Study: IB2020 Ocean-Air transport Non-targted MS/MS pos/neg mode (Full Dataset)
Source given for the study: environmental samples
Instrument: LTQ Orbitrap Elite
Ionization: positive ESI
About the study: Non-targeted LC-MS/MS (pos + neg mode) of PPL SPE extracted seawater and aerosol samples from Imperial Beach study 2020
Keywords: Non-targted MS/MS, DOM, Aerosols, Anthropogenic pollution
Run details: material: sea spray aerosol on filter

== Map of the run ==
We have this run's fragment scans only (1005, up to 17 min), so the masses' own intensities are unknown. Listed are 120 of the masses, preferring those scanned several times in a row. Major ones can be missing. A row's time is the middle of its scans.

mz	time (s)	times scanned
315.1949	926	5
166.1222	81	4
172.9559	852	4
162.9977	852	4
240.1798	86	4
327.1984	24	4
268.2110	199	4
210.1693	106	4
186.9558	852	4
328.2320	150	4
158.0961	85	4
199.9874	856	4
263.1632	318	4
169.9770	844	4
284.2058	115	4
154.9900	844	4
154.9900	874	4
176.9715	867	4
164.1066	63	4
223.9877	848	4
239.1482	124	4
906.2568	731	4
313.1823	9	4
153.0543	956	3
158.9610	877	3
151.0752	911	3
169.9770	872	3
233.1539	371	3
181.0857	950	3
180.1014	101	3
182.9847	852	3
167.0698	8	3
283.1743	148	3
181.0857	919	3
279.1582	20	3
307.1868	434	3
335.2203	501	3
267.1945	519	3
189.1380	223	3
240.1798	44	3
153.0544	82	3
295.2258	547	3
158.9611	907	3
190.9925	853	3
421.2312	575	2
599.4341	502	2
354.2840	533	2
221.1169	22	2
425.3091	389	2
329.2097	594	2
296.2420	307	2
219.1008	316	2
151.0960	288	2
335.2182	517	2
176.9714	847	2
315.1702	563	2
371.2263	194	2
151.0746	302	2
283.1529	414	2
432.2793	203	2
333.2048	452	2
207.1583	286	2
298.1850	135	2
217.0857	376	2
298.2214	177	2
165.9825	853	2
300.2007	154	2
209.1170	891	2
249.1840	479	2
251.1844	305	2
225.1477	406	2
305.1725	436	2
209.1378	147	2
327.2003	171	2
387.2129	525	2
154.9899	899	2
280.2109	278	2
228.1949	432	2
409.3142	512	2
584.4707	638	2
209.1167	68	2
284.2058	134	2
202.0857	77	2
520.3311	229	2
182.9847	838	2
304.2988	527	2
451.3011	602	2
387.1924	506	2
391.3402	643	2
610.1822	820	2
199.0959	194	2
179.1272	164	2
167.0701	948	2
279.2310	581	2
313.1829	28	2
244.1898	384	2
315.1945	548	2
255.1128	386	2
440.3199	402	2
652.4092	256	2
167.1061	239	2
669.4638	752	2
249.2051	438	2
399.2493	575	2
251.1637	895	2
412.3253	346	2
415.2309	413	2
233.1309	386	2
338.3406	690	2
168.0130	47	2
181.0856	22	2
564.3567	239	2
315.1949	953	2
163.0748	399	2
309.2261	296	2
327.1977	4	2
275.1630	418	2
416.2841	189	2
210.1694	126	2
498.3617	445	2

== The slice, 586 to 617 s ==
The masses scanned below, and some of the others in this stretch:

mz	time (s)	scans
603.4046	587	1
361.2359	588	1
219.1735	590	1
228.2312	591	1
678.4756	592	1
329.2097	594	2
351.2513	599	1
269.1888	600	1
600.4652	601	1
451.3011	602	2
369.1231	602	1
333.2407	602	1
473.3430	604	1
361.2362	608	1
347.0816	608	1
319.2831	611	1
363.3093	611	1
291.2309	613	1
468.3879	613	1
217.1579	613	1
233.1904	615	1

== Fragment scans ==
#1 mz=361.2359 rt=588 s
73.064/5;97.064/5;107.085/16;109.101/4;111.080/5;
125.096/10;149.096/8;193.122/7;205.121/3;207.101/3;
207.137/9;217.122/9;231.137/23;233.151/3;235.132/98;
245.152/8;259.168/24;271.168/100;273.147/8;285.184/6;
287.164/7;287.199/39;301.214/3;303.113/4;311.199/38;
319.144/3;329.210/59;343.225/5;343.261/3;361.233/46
The ion is C22H33O4+.
Peak assignments:
  73.064 C4H9O+
  97.064 C6H9O+
  107.085 C8H11+
  111.080 C7H11O+
  125.096 C8H13O+
  149.096 C10H13O+
  193.122 C12H17O2+
  207.137 C13H19O2+
  217.122 C14H17O2+
  231.137 C15H19O2+
  235.132 C14H19O3+
  245.152 C16H21O2+
  259.168 C17H23O2+
  271.168 C18H23O2+ (loss of C4H10O2)
  273.147 C17H21O3+ (loss of C5H12O)
  285.184 C19H25O2+ (loss of C3H8O2)
  287.164 C18H23O3+ (loss of C4H10O)
  287.199 C19H27O2+ (loss of C3H6O2)
  311.199 C21H27O2+
  329.210 C21H29O3+ (loss of CH4O)
  343.225 C22H31O3+ (loss of H2O)
  361.233 C22H33O4+ precursor

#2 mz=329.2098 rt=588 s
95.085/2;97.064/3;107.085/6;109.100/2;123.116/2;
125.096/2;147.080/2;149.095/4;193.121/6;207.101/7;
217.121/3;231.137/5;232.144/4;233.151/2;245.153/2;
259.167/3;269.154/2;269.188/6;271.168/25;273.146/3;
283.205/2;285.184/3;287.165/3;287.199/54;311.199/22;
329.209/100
The ion is C21H29O3+.
Peak assignments:
  97.064 C6H9O+
  107.085 C8H11+
  125.096 C8H13O+
  147.080 C10H11O+
  149.095 C10H13O+
  193.121 C12H17O2+
  207.101 C12H15O3+
  217.121 C14H17O2+
  231.137 C15H19O2+ (loss of C6H10O)
  259.167 C17H23O2+ (loss of C4H6O)
  269.188 C19H25O+ (loss of C2H4O2)
  271.168 C18H23O2+ (loss of C3H6O)
  273.146 C17H21O3+ (loss of C4H8)
  285.184 C19H25O2+ (loss of C2H4O)
  287.199 C19H27O2+ (loss of C2H2O)
  311.199 C21H27O2+ (loss of H2O)
  329.209 C21H29O3+ precursor

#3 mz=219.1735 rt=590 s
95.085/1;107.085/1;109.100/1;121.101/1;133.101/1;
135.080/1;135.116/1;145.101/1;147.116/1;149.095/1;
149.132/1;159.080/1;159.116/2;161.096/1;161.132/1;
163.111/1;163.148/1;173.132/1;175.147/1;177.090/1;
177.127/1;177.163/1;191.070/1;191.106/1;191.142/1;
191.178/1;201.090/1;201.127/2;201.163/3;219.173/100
The ion is C15H23O+.
Peak assignments:
  95.085 C7H11+
  107.085 C8H11+
  109.100 C8H13+
  121.101 C9H13+ (loss of C6H10O)
  133.101 C10H13+ (loss of C5H10O)
  135.080 C9H11O+ (loss of C6H12)
  135.116 C10H15+ (loss of C5H8O)
  145.101 C11H13+ (loss of C4H10O)
  147.116 C11H15+ (loss of C4H8O)
  149.095 C10H13O+ (loss of C5H10)
  149.132 C11H17+ (loss of C4H6O)
  159.116 C12H15+ (loss of C3H8O)
  161.096 C11H13O+ (loss of C4H10)
  161.132 C12H17+ (loss of C3H6O)
  163.111 C11H15O+ (loss of C4H8)
  163.148 C12H19+ (loss of C3H4O)
  173.132 C13H17+ (loss of C2H6O)
  175.147 C13H19+ (loss of C2H4O)
  177.127 C12H17O+ (loss of C3H6)
  177.163 C13H21+ (loss of C2H2O)
  191.142 C13H19O+ (loss of C2H4)
  191.178 C14H23+ (loss of CO)
  201.163 C15H21+ (loss of H2O)
  219.173 C15H23O+ precursor

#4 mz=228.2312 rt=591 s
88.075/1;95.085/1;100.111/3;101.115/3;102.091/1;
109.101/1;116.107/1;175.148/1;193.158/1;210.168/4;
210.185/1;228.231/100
Likely formula C14H29NO ([M+H]+, ion C14H30NO+).

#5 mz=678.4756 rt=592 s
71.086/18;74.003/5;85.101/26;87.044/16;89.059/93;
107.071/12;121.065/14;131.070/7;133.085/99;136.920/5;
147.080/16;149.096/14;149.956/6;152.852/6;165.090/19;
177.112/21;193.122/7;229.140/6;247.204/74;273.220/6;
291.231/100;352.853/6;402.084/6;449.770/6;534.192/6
[M+NH4]+ of C35H64O11; a weak lead is CCCCCCCCCc1ccc(OCCOCCOCCOCCOCCOCCOCCOCCOCCOCCO)cc1 or something close to it.
Possible structures for C35H64O11 [M+NH4]+ (probability):
  CCCCCCCCCc1ccc(OCCOCCOCCOCCOCCOCCOCCOCCOCCOCCO)cc1 17%
  CCCCCCC(C)(C)c1ccc(OCCOCCOCCOCCOCCOCCOCCOCCOCCOCCO)cc1 14%
  CC(C)CC(C)CC(C)c1ccc(OCCOCCOCCOCCOCCOCCOCCOCCOCCOCCO)cc1 6%
  not listed 63%
Peak assignments:
  71.086 C5H11+
  85.101 C6H13+
  87.044 C4H7O2+
  89.059 C4H9O2+
  121.065 C8H9O+
  131.070 C6H11O3+
  133.085 C6H13O3+
  147.080 C10H11O+
  149.096 C10H13O+
  165.090 C10H13O2+
  177.112 C8H17O4+
  193.122 C12H17O2+
  247.204 C17H27O+
  273.220 C19H29O+
  291.231 C19H31O2+

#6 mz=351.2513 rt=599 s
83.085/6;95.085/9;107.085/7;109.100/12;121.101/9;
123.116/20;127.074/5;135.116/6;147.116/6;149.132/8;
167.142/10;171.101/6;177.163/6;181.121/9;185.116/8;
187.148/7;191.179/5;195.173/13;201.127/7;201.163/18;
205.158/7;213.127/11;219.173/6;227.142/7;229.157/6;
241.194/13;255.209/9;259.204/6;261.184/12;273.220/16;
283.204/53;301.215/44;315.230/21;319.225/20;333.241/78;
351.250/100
The ion is C21H35O4+.
Peak assignments:
  83.085 C6H11+
  95.085 C7H11+
  107.085 C8H11+
  109.100 C8H13+
  121.101 C9H13+
  123.116 C9H15+
  127.074 C7H11O2+
  135.116 C10H15+
  147.116 C11H15+
  149.132 C11H17+
  167.142 C11H19O+
  171.101 C9H15O3+
  177.163 C13H21+
  181.121 C11H17O2+
  185.116 C10H17O3+
  187.148 C14H19+
  191.179 C14H23+
  195.173 C13H23O+
  201.163 C15H21+
  205.158 C14H21O+
  219.173 C15H23O+
  241.194 C18H25+
  255.209 C19H27+
  259.204 C18H27O+ (loss of C3H8O3)
  261.184 C17H25O2+ (loss of C4H10O2)
  273.220 C19H29O+ (loss of C2H6O3)
  283.204 C20H27O+
  301.215 C20H29O2+
  315.230 C21H31O2+ (loss of 2 H2O)
  319.225 C20H31O3+ (loss of CH4O)
  333.241 C21H33O3+ (loss of H2O)
  351.250 C21H35O4+ precursor

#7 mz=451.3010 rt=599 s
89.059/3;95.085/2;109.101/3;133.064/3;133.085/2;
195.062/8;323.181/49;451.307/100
Small ions: 109.101 C8H13+, 89.059 C4H9O2+. No confident formula. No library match.

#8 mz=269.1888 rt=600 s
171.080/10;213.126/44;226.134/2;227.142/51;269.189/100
The ion is C19H25O+.
Peak assignments:
  171.080 C12H11O+ (loss of C7H14)
  213.126 C15H17O+ (loss of C4H8)
  227.142 C16H19O+ (loss of C3H6)
  269.189 C19H25O+ precursor

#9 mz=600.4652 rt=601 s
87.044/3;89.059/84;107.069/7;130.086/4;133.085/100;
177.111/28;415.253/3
[M+NH4]+ of C30H62O10; probably Polidocanol, CCCCCCCCCCCCOCCOCCOCCOCCOCCOCCOCCOCCOCCO or a near isomer.
Peak assignments:
  89.059 C4H9O2+
  107.069 C4H11O3+
  133.085 C6H13O3+
  177.111 C8H17O4+

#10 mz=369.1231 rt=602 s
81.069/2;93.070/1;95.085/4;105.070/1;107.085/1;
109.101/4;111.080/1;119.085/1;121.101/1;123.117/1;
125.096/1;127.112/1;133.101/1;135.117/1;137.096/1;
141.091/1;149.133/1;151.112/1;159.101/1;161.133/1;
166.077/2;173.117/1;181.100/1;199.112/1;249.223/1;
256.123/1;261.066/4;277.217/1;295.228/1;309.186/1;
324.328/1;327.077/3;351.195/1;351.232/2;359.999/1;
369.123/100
Likely formula C21H21O4P ([M+H]+, ion C21H22O4P+).
Possible structures for C21H21O4P [M+H]+ (probability):
  Tris(4-methylphenyl) phosphate, Cc1ccc(OP(=O)(Oc2ccc(C)cc2)Oc2ccc(C)cc2)cc1 29%
  Tri-o-tolyl phosphate, Cc1ccccc1OP(=O)(Oc1ccccc1C)Oc1ccccc1C 20%
  Tri-m-Tolyl Phosphate, Cc1cccc(OP(=O)(Oc2cccc(C)c2)Oc2cccc(C)c2)c1 13%
  not listed 38%
Peak assignments:
  81.069 C6H9+
  93.070 C7H9+
  95.085 C7H11+
  105.070 C8H9+
  107.085 C8H11+
  109.101 C8H13+
  111.080 C7H11O+
  119.085 C9H11+
  121.101 C9H13+
  123.117 C9H15+
  125.096 C8H13O+
  127.112 C8H15O+
  133.101 C10H13+
  135.117 C10H15+
  137.096 C9H13O+
  151.112 C10H15O+
  161.133 C12H17+
  166.077 C13H10+•
  181.100 C14H13+
  256.123 C20H16+•
  261.066 C14H14O3P+
  327.077 C18H16O4P+ (loss of C3H6)
  369.123 C21H22O4P+ precursor

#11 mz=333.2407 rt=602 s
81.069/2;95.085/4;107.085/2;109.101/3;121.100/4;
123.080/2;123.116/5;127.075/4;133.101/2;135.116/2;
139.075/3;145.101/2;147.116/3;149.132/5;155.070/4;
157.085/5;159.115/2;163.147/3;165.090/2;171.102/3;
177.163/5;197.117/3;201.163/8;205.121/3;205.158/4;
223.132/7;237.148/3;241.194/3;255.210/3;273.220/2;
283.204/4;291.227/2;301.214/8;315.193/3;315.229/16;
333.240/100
The ion is C21H33O3+. Likely class: Prenol lipids.
Peak assignments:
  81.069 C6H9+
  95.085 C7H11+
  107.085 C8H11+
  109.101 C8H13+
  121.100 C9H13+
  123.080 C8H11O+
  123.116 C9H15+
  127.075 C7H11O2+
  133.101 C10H13+
  135.116 C10H15+
  139.075 C8H11O2+
  145.101 C11H13+
  147.116 C11H15+
  149.132 C11H17+
  155.070 C8H11O3+
  157.085 C8H13O3+
  159.115 C12H15+
  163.147 C12H19+
  165.090 C10H13O2+
  171.102 C9H15O3+
  177.163 C13H21+
  197.117 C11H17O3+
  201.163 C15H21+
  205.121 C13H17O2+
  205.158 C14H21O+
  223.132 C13H19O3+
  237.148 C14H21O3+ (loss of C7H12)
  241.194 C18H25+ (loss of C3H8O3)
  255.210 C19H27+ (loss of C2H6O3)
  273.220 C19H29O+ (loss of C2H4O2)
  283.204 C20H27O+
  333.240 C21H33O3+ precursor

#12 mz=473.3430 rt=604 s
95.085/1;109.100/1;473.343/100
[M+Na]+ of C24H50O7; a weak lead is Hexaethylene glycol monododecyl ether, CCCCCCCCCCCCOCCOCCOCCOCCOCCOCCO or something close to it. Another ion of the same compound would help confirm this.
Peak assignments:
  95.085 C7H11+
  109.100 C8H13+
  473.343 C24H50NaO7+ precursor

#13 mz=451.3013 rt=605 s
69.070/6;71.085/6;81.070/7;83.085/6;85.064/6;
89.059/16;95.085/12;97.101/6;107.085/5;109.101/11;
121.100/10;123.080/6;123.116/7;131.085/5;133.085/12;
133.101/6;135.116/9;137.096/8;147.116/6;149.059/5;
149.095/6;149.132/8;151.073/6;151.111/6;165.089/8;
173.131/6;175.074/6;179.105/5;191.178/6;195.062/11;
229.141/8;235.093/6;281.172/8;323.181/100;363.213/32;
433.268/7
Ion formula probably C24H44NaO6+.
Possible structures for C24H44O6 [M+Na]+ (probability):
  Sorbitan monooleate, CCCCCCCCC=CCCCCCCCC(=O)OCC(O)C1OCC(O)C1O 31%
  not listed 69%
Peak assignments:
  69.070 C5H9+
  71.085 C5H11+
  81.070 C6H9+
  83.085 C6H11+
  85.064 C5H9O+
  95.085 C7H11+
  97.101 C7H13+
  107.085 C8H11+
  109.101 C8H13+
  121.100 C9H13+
  123.080 C8H11O+
  123.116 C9H15+
  131.085 C10H11+
  133.101 C10H13+
  135.116 C10H15+
  137.096 C9H13O+
  147.116 C11H15+
  149.059 C9H9O2+
  149.095 C10H13O+
  149.132 C11H17+
  151.073 C7H12NaO2+
  151.111 C10H15O+
  173.131 C13H17+
  175.074 C11H11O2+
  179.105 C11H15O2+
  191.178 C14H23+
  195.062 C8H12NaO4+
  229.141 C10H22NaO4+
  235.093 C11H16NaO4+
  323.181 C16H28NaO5+
  363.213 C19H32NaO5+ (loss of C5H12O)

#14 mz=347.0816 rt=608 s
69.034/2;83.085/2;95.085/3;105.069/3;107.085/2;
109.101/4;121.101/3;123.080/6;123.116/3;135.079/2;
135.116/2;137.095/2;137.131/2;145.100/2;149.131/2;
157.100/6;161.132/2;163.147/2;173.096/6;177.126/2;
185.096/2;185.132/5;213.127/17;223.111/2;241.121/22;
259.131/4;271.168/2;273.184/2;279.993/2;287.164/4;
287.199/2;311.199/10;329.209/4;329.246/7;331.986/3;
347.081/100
Small ions: 137.095 C9H13O+, 135.116 C10H15+, 135.079 C9H11O+, 123.116 C9H15+, 123.080 C8H11O+, 121.101 C9H13+, 109.101 C8H13+, 107.085 C8H11+, 105.069 C8H9+, 95.085 C7H11+, 83.085 C6H11+, 69.034 C4H5O+. No confident formula. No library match.

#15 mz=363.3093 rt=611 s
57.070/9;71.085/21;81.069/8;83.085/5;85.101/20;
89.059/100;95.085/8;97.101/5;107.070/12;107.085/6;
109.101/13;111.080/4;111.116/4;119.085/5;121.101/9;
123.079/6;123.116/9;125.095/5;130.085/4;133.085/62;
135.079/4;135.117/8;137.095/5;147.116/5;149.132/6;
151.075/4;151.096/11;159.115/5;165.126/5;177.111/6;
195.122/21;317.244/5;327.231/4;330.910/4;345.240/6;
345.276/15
[M+H]+ of C20H42O5; a weak lead is 3,6,9,12-Tetraoxatetracosan-1-ol, CCCCCCCCCCCCOCCOCCOCCOCCO or something close to it.
Possible structures for C20H42O5 [M+H]+ (probability):
  3,6,9,12-Tetraoxatetracosan-1-ol, CCCCCCCCCCCCOCCOCCOCCOCCO 23%
  2-[2-[2-[2-(3-methylundecoxy)ethoxy]ethoxy]ethoxy]ethanol, CCCCCCCCC(C)CCOCCOCCOCCOCCO 3%
  not listed 74%
Peak assignments:
  57.070 C4H9+
  71.085 C5H11+
  81.069 C6H9+
  83.085 C6H11+
  85.101 C6H13+
  95.085 C7H11+
  97.101 C7H13+
  107.070 C4H11O3+
  107.085 C8H11+
  109.101 C8H13+
  111.080 C7H11O+
  111.116 C8H15+
  119.085 C9H11+
  121.101 C9H13+
  123.079 C8H11O+
  123.116 C9H15+
  125.095 C8H13O+
  135.079 C9H11O+
  135.117 C10H15+
  137.095 C9H13O+
  147.116 C11H15+
  149.132 C11H17+
  151.096 C6H15O4+
  159.115 C12H15+
  165.126 C11H17O+
  195.122 C8H19O5+

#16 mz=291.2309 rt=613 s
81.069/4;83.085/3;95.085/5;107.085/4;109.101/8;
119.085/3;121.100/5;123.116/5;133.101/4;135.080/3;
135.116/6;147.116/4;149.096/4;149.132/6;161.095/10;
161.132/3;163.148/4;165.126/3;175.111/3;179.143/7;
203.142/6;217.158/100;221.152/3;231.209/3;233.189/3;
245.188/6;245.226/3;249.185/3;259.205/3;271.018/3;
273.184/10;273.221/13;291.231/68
Likely formula C19H30O2 ([M+H]+, ion C19H31O2+).
Peak assignments:
  81.069 C6H9+
  95.085 C7H11+
  107.085 C8H11+
  109.101 C8H13+
  121.100 C9H13+
  123.116 C9H15+
  133.101 C10H13+
  135.116 C10H15+
  147.116 C11H15+
  149.132 C11H17+
  161.095 C11H13O+
  179.143 C12H19O+
  203.142 C14H19O+ (loss of C5H12O)
  217.158 C15H21O+ (loss of C4H10O)
  273.221 C19H29O+ (loss of H2O)
  291.231 C19H31O2+ precursor

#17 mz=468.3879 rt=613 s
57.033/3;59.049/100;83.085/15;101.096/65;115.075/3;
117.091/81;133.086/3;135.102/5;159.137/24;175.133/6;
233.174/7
Likely formula C24H50O7 ([M+NH4]+, ion C24H54NO7+). Likely class: Organooxygen compounds.
Peak assignments:
  59.049 C3H7O+
  83.085 C6H11+
  101.096 C6H13O+
  117.091 C6H13O2+
  135.102 C6H15O3+
  159.137 C9H19O2+
  175.133 C9H19O3+
  233.174 C12H25O4+

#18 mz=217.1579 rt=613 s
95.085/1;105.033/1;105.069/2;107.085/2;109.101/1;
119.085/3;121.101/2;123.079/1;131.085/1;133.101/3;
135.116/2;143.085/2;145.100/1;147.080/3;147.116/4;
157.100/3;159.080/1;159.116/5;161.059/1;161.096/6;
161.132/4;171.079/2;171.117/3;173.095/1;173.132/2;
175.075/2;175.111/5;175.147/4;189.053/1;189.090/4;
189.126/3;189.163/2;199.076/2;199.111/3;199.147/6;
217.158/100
The ion is C15H21O+.
Peak assignments:
  95.085 C7H11+
  105.033 C7H5O+
  105.069 C8H9+
  107.085 C8H11+
  109.101 C8H13+
  119.085 C9H11+ (loss of C6H10O)
  121.101 C9H13+ (loss of C6H8O)
  123.079 C8H11O+ (loss of C7H10)
  131.085 C10H11+ (loss of C5H10O)
  133.101 C10H13+ (loss of C5H8O)
  135.116 C10H15+ (loss of C5H6O)
  143.085 C11H11+ (loss of C4H10O)
  145.100 C11H13+ (loss of C4H8O)
  147.080 C10H11O+ (loss of C5H10)
  147.116 C11H15+ (loss of C4H6O)
  157.100 C12H13+ (loss of C3H8O)
  159.080 C11H11O+ (loss of C4H10)
  159.116 C12H15+ (loss of C3H6O)
  161.096 C11H13O+ (loss of C4H8)
  161.132 C12H17+ (loss of C3H4O)
  171.117 C13H15+ (loss of C2H6O)
  173.095 C12H13O+ (loss of C3H8)
  173.132 C13H17+ (loss of C2H4O)
  175.111 C12H15O+ (loss of C3H6)
  175.147 C13H19+ (loss of C2H2O)
  189.126 C13H17O+ (loss of C2H4)
  189.163 C14H21+ (loss of CO)
  199.147 C15H19+ (loss of H2O)
  217.158 C15H21O+ precursor

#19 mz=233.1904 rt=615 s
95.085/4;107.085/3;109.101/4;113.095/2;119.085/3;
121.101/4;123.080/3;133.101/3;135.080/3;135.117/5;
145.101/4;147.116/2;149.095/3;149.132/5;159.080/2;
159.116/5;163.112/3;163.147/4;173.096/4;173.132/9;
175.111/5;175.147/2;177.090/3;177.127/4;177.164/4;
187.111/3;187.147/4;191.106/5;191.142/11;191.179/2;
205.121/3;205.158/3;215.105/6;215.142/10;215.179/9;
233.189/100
Losses from the precursor: H2O to 215.179, C3H6 to 191.142, C2H6O to 187.147, C4H8 to 177.127. Small ions: 173.132 C13H17+, 163.147 C12H19+, 159.116 C12H15+, 149.132 C11H17+, 149.095 C10H13O+, 147.116 C11H15+, 145.101 C11H13+, 135.117 C10H15+, 135.080 C9H11O+, 133.101 C10H13+, 123.080 C8H11O+, 121.101 C9H13+, 119.085 C9H11+, 113.095 C7H13O+, 109.101 C8H13+, 107.085 C8H11+, 95.085 C7H11+. No confident formula. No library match.

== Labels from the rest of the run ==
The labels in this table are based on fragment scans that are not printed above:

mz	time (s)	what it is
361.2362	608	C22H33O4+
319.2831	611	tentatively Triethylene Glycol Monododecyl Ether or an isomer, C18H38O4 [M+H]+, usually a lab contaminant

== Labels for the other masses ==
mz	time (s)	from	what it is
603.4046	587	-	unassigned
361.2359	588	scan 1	C22H33O4+
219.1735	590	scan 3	C15H23O+
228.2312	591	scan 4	probably C14H29NO [M+H]+
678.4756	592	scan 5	tentatively CCCCCCCCCc1ccc(OCCOCCOCCOCCOCCOCCOCCOCCOCCOCCO)cc1 or an isomer, C35H64O11 [M+NH4]+, usually a lab contaminant
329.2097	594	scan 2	C21H29O3+
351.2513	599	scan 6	C21H35O4+
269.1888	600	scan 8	C19H25O+
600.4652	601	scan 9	likely Polidocanol or an isomer, C30H62O10 [M+NH4]+, usually a lab contaminant
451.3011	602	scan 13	tentatively C24H44NaO6+
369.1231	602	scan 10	probably C21H21O4P [M+H]+
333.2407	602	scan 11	C21H33O3+
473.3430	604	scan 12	tentatively Hexaethylene glycol monododecyl ether or an isomer, C24H50O7 [M+Na]+, usually a lab contaminant
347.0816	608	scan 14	unassigned
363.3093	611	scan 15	tentatively 3,6,9,12-Tetraoxatetracosan-1-ol or an isomer, C20H42O5 [M+H]+, usually a lab contaminant
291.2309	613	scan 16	probably C19H30O2 [M+H]+
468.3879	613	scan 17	probably C24H50O7 [M+NH4]+
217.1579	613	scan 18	C15H21O+
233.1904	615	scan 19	unassigned